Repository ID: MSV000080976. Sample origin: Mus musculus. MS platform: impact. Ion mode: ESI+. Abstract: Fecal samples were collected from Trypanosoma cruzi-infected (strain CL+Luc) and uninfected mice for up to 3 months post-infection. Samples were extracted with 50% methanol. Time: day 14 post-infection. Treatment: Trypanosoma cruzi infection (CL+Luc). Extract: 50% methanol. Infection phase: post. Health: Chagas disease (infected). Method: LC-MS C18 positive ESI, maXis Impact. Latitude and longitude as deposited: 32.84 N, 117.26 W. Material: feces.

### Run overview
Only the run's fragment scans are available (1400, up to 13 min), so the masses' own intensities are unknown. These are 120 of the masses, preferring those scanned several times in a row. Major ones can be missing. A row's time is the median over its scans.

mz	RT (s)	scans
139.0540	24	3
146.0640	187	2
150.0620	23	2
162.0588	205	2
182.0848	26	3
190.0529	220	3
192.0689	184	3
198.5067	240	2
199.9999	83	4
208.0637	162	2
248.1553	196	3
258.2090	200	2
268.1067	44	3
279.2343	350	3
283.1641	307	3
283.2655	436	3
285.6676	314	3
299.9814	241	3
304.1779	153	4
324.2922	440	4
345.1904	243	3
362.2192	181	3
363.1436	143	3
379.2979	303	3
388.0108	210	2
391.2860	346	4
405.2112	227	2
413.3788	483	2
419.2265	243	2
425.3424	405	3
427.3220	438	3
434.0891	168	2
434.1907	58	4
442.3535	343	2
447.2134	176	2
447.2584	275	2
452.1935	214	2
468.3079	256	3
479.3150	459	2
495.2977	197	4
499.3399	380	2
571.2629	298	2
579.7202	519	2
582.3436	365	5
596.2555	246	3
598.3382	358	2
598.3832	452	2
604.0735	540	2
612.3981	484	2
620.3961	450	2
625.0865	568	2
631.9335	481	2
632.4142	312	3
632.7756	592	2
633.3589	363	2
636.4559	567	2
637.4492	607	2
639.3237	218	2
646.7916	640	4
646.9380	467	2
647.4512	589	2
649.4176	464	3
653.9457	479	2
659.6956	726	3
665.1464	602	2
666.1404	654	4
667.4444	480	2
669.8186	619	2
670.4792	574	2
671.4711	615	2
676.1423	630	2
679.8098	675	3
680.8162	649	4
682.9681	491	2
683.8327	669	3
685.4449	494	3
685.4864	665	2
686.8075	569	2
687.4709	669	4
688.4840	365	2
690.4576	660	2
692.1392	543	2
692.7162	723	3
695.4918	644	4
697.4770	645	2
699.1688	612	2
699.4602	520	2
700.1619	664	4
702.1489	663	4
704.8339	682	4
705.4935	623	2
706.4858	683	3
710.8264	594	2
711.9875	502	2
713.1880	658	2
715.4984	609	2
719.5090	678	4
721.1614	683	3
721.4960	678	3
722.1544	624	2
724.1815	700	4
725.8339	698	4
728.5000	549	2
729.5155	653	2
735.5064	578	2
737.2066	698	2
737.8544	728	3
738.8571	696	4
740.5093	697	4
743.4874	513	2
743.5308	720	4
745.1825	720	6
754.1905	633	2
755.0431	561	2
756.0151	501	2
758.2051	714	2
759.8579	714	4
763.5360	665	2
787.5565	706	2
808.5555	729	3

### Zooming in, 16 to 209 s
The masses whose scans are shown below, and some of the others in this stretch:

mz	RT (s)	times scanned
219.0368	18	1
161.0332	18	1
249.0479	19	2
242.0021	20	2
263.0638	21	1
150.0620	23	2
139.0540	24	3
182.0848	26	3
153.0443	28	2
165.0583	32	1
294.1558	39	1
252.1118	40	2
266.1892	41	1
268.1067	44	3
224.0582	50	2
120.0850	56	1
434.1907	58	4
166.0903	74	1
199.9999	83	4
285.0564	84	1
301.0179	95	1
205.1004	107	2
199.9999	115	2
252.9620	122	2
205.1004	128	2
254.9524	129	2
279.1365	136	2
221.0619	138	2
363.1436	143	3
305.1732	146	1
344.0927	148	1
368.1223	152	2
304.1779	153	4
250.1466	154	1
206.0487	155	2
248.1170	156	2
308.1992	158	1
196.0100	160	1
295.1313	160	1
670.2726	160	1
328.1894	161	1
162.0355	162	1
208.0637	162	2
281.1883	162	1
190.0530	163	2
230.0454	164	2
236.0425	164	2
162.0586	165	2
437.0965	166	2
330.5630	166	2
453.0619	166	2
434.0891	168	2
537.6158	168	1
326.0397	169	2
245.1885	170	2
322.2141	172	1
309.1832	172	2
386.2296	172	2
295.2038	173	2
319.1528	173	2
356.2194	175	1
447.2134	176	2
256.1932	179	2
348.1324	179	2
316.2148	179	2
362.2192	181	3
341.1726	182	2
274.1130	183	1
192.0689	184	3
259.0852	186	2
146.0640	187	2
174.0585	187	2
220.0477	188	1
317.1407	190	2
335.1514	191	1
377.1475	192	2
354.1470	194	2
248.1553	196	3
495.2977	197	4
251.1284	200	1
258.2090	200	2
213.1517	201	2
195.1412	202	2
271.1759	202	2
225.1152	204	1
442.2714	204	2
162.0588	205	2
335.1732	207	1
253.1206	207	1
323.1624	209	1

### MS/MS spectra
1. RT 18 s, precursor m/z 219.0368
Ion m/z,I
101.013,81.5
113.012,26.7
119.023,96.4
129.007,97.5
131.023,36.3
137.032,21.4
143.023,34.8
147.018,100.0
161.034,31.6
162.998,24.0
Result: Ranked ion formulas (unconfirmed): C5H7N4O6+, score 0.74. If right, neutral C5H6N4O6, [M+H]+. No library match.

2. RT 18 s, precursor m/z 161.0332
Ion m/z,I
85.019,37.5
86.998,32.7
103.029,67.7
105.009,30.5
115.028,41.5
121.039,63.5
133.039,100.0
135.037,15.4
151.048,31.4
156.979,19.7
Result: Tentative composition C6H6N2NaO2+. This ion alone may not settle the call. (p = 0.52).
Peak formulas, by exact mass: 103.029: C4H4N2Na+ (C2H2O2 lost) | 115.028: C5H4N2Na+ (CH2O2 lost) | 133.039: C5H6N2NaO+ (CO lost)

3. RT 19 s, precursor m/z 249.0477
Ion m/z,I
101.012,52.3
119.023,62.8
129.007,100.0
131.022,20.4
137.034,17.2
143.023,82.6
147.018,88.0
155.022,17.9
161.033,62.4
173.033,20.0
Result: Reads as calcium adduct ion (CaC11H14N2Cl+). (p = 0.58)

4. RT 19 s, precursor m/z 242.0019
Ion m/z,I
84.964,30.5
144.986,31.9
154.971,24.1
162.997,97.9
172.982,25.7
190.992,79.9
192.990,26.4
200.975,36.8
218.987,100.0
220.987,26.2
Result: Likely inorganic or metal-containing ion. (p = 0.80)

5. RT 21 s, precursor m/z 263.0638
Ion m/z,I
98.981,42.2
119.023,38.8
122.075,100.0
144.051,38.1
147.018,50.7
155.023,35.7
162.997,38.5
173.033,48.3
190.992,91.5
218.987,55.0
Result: No confident formula. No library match.

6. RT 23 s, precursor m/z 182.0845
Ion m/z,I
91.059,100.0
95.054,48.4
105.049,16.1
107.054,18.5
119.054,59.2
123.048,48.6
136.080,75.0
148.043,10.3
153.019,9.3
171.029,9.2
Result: Mass differences fit CH2O2 to 136.080, C2H5NO2 to 107.054. Ranked ion formulas (unconfirmed): C6H16NO3S+, score 0.55. If right, neutral C6H15NO3S, [M+H]+. Assuming C6H16NO3S+: assigned ions: 136.080 C5H14NOS+, 123.048 C4H11O2S+, 119.054 C5H11OS+, 107.054 C4H11OS+, 91.059 C4H11S+. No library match.

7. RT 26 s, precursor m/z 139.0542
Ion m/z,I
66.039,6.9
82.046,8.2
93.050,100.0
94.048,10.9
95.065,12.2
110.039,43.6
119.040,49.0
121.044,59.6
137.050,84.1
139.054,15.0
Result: Mass differences fit H2O to 121.044, CO2 to 95.065, CH2O2 to 93.050. No confident formula. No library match.

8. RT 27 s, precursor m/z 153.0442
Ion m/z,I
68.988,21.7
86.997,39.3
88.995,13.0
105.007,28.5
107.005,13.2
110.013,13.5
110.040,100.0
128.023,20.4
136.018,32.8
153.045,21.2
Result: Mass differences fit NH3 to 136.018, HNCO to 110.040. No confident formula. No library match.

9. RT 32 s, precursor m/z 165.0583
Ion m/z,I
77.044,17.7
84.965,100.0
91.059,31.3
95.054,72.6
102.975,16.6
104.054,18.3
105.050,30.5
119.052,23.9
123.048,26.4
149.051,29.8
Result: Likely inorganic or metal-containing ion. This scan alone may not settle the call. (p = 0.68)

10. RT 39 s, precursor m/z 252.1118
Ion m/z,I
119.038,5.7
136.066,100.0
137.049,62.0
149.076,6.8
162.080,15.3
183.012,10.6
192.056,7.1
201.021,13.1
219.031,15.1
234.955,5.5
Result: Tentatively Deoxyadenosine, Nc1ncnc2c1ncn2C1CC(O)C(CO)O1 (C10H13N5O3, [M+H]+). This scan alone may not settle the call. (p = 0.55).
Peak formulas, by exact mass: 136.066: C7H8N2O+• | 137.049: C7H7NO2+• | 162.080: C7H8N5+ (C3H6O3 lost)
Chance of each structure for C10H13N5O3 [M+H]+: Deoxyadenosine, Nc1ncnc2c1ncn2C1CC(O)C(CO)O1 (0.55) | cordycepin, Nc1ncnc2c1ncn2C1OC(CO)CC1O (0.03) | 5'-deoxyadenosine, CC1OC(n2cnc3c(N)ncnc32)C(O)C1O (0.03) | other (0.39)

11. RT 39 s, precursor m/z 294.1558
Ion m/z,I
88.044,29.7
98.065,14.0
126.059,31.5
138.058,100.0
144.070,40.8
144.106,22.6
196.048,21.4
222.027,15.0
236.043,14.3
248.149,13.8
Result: Tentative composition C12H24NO7+. Some main peaks are unassigned, so the spectrum may be mixed.

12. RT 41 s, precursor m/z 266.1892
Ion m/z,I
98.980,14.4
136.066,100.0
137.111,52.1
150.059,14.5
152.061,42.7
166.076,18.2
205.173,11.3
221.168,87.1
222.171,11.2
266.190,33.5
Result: Mass differences fit CH3NO to 221.168. Ranked ion formulas (unconfirmed): C12H29NO3P+, score 0.41. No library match.

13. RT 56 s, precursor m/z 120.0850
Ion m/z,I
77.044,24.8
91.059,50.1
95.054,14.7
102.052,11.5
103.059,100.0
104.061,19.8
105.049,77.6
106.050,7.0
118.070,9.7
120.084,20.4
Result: Tentative composition C5H14NS+. This spectrum alone may not be enough to confirm it. (p = 0.80).
Peak formulas, by exact mass: 77.044: C3H9S+ (C2H5N lost) | 91.059: C4H11S+ (CH3N lost) | 103.059: C5H11S+ (NH3 lost) | 120.084: C5H14NS+ precursor

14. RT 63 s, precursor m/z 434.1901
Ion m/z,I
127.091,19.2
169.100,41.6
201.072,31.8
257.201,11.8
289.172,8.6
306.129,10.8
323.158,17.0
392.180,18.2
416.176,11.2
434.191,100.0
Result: No confident formula. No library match.

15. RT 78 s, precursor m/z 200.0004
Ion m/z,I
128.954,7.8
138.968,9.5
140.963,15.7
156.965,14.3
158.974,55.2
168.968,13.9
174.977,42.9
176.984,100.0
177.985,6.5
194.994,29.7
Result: Likely inorganic or metal-containing ion. This scan alone may not settle the call. (p = 0.78)

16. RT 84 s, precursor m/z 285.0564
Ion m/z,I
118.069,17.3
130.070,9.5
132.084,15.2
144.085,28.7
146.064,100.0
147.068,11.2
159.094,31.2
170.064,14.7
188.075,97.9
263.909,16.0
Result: Ion formula C11H13N2O5S+; adduct and structure open.

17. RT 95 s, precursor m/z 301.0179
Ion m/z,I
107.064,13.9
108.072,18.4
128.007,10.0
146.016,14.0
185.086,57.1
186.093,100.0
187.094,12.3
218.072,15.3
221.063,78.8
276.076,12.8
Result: Mass differences fit SO3 to 221.063. No confident formula. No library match.

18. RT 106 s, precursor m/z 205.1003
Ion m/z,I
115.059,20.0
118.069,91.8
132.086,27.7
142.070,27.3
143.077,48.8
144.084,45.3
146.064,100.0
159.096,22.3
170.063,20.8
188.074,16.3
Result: Likely formula C11H12N2O2 ([M+H]+, ion C11H13N2O2+). Some main peaks are unassigned, so the spectrum may be mixed.

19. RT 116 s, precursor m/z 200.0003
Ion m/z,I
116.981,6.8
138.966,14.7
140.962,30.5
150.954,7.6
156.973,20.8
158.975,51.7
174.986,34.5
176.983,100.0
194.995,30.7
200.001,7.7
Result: Likely inorganic or metal-containing ion. (p = 0.80)

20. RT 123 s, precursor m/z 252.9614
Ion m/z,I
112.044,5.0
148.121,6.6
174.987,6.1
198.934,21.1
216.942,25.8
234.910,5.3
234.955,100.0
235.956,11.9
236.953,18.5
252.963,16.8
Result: Likely inorganic or metal-containing ion. (p = 0.80)

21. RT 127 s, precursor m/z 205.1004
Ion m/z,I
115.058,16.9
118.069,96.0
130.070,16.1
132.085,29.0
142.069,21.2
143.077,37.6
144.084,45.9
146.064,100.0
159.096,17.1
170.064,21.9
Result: Likely formula C11H12N2O2 ([M+H]+, ion C11H13N2O2+). Some main peaks are unassigned, so the spectrum may be mixed.

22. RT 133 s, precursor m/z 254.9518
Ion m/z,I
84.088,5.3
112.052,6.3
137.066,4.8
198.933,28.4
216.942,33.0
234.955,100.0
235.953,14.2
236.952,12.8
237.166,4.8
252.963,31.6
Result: Likely inorganic or metal-containing ion. (p = 0.80)

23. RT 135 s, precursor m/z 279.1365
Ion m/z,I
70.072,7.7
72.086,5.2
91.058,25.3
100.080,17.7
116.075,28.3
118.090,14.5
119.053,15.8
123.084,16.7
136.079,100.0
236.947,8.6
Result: Tentative composition C14H19N2O4+. This scan alone may not settle the call. Some main peaks are unassigned, so the spectrum may be mixed.

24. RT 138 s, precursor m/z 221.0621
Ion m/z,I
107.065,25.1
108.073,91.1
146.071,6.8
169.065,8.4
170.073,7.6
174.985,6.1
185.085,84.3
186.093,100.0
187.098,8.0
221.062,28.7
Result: Tentative composition C9H15Cl2N2+. This scan alone may not settle the call. (p = 0.70).
Peak formulas, by exact mass: 107.065: C5H12Cl+ (C4H3ClN2 lost) | 185.085: C9H14ClN2+ (HCl lost) | 221.062: C9H15Cl2N2+ precursor

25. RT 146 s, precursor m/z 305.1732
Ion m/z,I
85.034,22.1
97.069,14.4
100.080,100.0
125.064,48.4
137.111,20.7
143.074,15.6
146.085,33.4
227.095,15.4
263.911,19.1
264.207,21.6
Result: Tentative composition C13H25N2O6+. This scan alone may not settle the call. Some main peaks are unassigned, so the spectrum may be mixed.

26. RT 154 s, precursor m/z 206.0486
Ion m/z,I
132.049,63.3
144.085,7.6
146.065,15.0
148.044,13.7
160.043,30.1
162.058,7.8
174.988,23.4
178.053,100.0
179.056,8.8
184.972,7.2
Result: Tentative composition C7H12NO4S+. This scan alone may not settle the call.

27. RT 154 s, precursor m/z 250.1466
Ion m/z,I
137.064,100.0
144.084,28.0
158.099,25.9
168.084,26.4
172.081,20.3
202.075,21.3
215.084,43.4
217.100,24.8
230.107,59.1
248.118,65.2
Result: No confident formula. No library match.

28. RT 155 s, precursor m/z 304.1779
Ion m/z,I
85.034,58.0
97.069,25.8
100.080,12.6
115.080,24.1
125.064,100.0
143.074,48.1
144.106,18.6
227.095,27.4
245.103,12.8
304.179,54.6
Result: Ion formula C14H26NO6+; adduct and structure open. Some main peaks are unassigned, so the spectrum may be mixed.

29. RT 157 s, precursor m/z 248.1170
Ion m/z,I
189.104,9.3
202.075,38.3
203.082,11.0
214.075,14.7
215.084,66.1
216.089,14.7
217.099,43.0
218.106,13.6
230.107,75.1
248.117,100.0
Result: Mass differences fit C2H6O to 202.075. Ranked ion formulas (unconfirmed): C10H19ClN3O2+, score 0.11. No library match.

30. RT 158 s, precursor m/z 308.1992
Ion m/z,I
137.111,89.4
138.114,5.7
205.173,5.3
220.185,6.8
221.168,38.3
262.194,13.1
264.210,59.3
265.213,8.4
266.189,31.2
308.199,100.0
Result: Tentative composition C16H26N3O3+. This scan alone may not settle the call. (p = 0.68).
Peak formulas, by exact mass: 205.173: C13H21N2+ (C3H5NO3 lost) | 221.168: C13H21N2O+ (C3H5NO2 lost) | 262.194: C15H24N3O+ (CH2O2 lost) | 264.210: C15H26N3O+ (CO2 lost) | 266.189: C14H24N3O2+ (C2H2O lost) | 308.199: C16H26N3O3+ precursor

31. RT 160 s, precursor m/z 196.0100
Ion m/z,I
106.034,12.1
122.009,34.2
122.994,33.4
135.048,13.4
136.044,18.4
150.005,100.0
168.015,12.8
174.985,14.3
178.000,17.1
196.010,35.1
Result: Tentative composition C4H6NO8+. This scan alone may not settle the call. (p = 0.68).
Peak formulas, by exact mass: 122.009: C2H4NO5+ (C2H2O3 lost) | 150.005: C3H4NO6+ (CH2O2 lost) | 168.015: C3H6NO7+ (CO lost) | 178.000: C4H4NO7+ (H2O lost) | 196.010: C4H6NO8+ precursor

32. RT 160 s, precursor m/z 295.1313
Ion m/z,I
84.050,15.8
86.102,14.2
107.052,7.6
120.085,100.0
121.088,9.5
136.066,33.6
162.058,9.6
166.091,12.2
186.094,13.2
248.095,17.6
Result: Ion formula C14H19N2O5+; adduct and structure open. Some main peaks are unassigned, so the spectrum may be mixed.

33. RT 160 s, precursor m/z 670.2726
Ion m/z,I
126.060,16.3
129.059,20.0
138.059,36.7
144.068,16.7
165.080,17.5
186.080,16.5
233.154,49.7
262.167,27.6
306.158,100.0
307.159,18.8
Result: No confident formula. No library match.

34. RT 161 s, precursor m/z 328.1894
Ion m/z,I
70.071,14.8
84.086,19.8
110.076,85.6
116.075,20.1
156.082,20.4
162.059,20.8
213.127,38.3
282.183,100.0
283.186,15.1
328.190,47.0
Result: Ion formula C15H26N3O5+; adduct and structure open. This scan alone may not settle the call.

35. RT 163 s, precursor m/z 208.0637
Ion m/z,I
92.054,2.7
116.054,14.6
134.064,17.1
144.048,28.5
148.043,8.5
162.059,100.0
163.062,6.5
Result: Likely formula C7H13NO4S ([M+H]+, ion C7H14NO4S+).

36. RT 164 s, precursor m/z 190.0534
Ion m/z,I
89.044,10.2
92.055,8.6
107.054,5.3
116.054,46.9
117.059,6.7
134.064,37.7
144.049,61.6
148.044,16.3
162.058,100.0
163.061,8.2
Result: Appears at about the same time as scan 35, and the two masses fit one molecule, C7H13NO4S, as [M+H]+ there and [M+H-H2O]+ here. Without that clue: Likely metal adduct ion. (p = 0.68)

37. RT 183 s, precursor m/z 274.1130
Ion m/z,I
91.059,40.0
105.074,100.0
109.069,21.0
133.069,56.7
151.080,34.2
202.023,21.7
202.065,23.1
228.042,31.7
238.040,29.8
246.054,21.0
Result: Ranked ion formulas (unconfirmed): C12H20NO4S+, score 0.09. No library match.

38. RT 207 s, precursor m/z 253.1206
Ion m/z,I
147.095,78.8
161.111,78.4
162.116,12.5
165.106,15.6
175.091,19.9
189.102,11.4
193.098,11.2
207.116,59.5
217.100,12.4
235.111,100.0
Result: Tentative composition C12H17N2O4+. This ion alone may not settle the call.

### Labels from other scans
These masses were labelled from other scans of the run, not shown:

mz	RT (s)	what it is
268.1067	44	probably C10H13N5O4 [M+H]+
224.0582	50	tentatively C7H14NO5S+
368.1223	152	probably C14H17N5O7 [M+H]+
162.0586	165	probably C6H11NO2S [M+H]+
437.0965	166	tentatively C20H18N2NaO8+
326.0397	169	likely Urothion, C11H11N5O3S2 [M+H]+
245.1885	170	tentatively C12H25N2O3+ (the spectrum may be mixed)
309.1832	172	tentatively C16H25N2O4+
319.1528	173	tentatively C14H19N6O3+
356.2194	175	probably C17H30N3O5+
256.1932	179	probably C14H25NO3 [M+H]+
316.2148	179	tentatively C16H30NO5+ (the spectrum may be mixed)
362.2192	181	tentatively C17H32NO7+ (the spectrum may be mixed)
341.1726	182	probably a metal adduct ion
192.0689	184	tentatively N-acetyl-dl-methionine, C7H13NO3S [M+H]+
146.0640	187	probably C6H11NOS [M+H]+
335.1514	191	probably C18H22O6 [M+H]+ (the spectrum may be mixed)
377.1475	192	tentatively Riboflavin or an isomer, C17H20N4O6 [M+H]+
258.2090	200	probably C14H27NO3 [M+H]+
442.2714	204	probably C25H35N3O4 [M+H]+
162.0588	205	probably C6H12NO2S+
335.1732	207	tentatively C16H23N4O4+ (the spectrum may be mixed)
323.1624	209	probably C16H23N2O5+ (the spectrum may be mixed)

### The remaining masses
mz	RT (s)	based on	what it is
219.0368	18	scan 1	not assigned
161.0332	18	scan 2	tentatively C6H6N2NaO2+
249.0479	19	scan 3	probably a calcium adduct ion
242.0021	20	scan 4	probably an inorganic or metal-containing ion
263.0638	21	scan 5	not assigned
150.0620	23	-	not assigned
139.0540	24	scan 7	not assigned
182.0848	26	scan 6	not assigned
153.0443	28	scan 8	not assigned
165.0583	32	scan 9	probably an inorganic or metal-containing ion
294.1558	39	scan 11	tentatively C12H24NO7+ (the spectrum may be mixed)
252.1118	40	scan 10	tentatively Deoxyadenosine, C10H13N5O3 [M+H]+
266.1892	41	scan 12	not assigned
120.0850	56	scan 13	tentatively C5H14NS+
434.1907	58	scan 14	not assigned
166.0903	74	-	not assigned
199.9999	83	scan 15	probably an inorganic or metal-containing ion
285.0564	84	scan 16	probably C11H13N2O5S+
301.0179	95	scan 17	not assigned
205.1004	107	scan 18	probably C11H12N2O2 [M+H]+ (the spectrum may be mixed)
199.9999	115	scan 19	probably an inorganic or metal-containing ion
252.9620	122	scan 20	probably an inorganic or metal-containing ion
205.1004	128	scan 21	probably C11H12N2O2 [M+H]+ (the spectrum may be mixed)
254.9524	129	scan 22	probably an inorganic or metal-containing ion
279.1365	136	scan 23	tentatively C14H19N2O4+ (the spectrum may be mixed)
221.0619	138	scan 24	tentatively C9H15Cl2N2+
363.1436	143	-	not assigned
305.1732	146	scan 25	tentatively C13H25N2O6+ (the spectrum may be mixed)
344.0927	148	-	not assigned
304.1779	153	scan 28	probably C14H26NO6+ (the spectrum may be mixed)
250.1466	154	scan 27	not assigned
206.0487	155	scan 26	tentatively C7H12NO4S+
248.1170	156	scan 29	not assigned
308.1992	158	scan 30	tentatively C16H26N3O3+
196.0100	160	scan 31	tentatively C4H6NO8+
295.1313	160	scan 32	probably C14H19N2O5+ (the spectrum may be mixed)
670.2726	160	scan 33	not assigned
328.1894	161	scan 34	probably C15H26N3O5+
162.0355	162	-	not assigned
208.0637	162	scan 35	probably C7H13NO4S [M+H]+
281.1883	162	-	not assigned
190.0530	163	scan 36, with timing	probably [M+H-H2O]+ of the molecule that gives 208.0637 (C7H13NO4S)
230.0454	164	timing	probably [M+Na]+ of the molecule that gives 208.0637 (C7H13NO4S)
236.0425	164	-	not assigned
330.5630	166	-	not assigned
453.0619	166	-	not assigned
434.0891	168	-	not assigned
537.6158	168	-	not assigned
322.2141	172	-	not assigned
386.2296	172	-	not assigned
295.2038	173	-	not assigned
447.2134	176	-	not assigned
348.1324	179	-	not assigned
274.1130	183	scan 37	not assigned
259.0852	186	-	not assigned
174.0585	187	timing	probably [M+H-H2O]+ of the molecule that gives 192.0689 (tentatively N-acetyl-dl-methionine)
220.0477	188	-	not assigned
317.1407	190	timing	probably [M+H-H2O]+ of the molecule that gives 335.1514 (C18H22O6)
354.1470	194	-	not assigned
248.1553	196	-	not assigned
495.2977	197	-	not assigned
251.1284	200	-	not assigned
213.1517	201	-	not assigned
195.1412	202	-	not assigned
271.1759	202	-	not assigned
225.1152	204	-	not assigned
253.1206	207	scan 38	tentatively C12H17N2O4+

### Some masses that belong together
- At 162 s, 3 masses probably come from one molecule, C7H13NO4S: 208.0637 [M+H]+, 230.0454 [M+Na]+ and 190.0530 [M+H-H2O]+.
- At 184 s, 2 masses probably come from one molecule, tentatively N-acetyl-dl-methionine (C7H13NO3S): 192.0689 [M+H]+ and 174.0585 [M+H-H2O]+.
- At 191 s, 2 masses probably come from one molecule, C18H22O6: 335.1514 [M+H]+ and 317.1407 [M+H-H2O]+.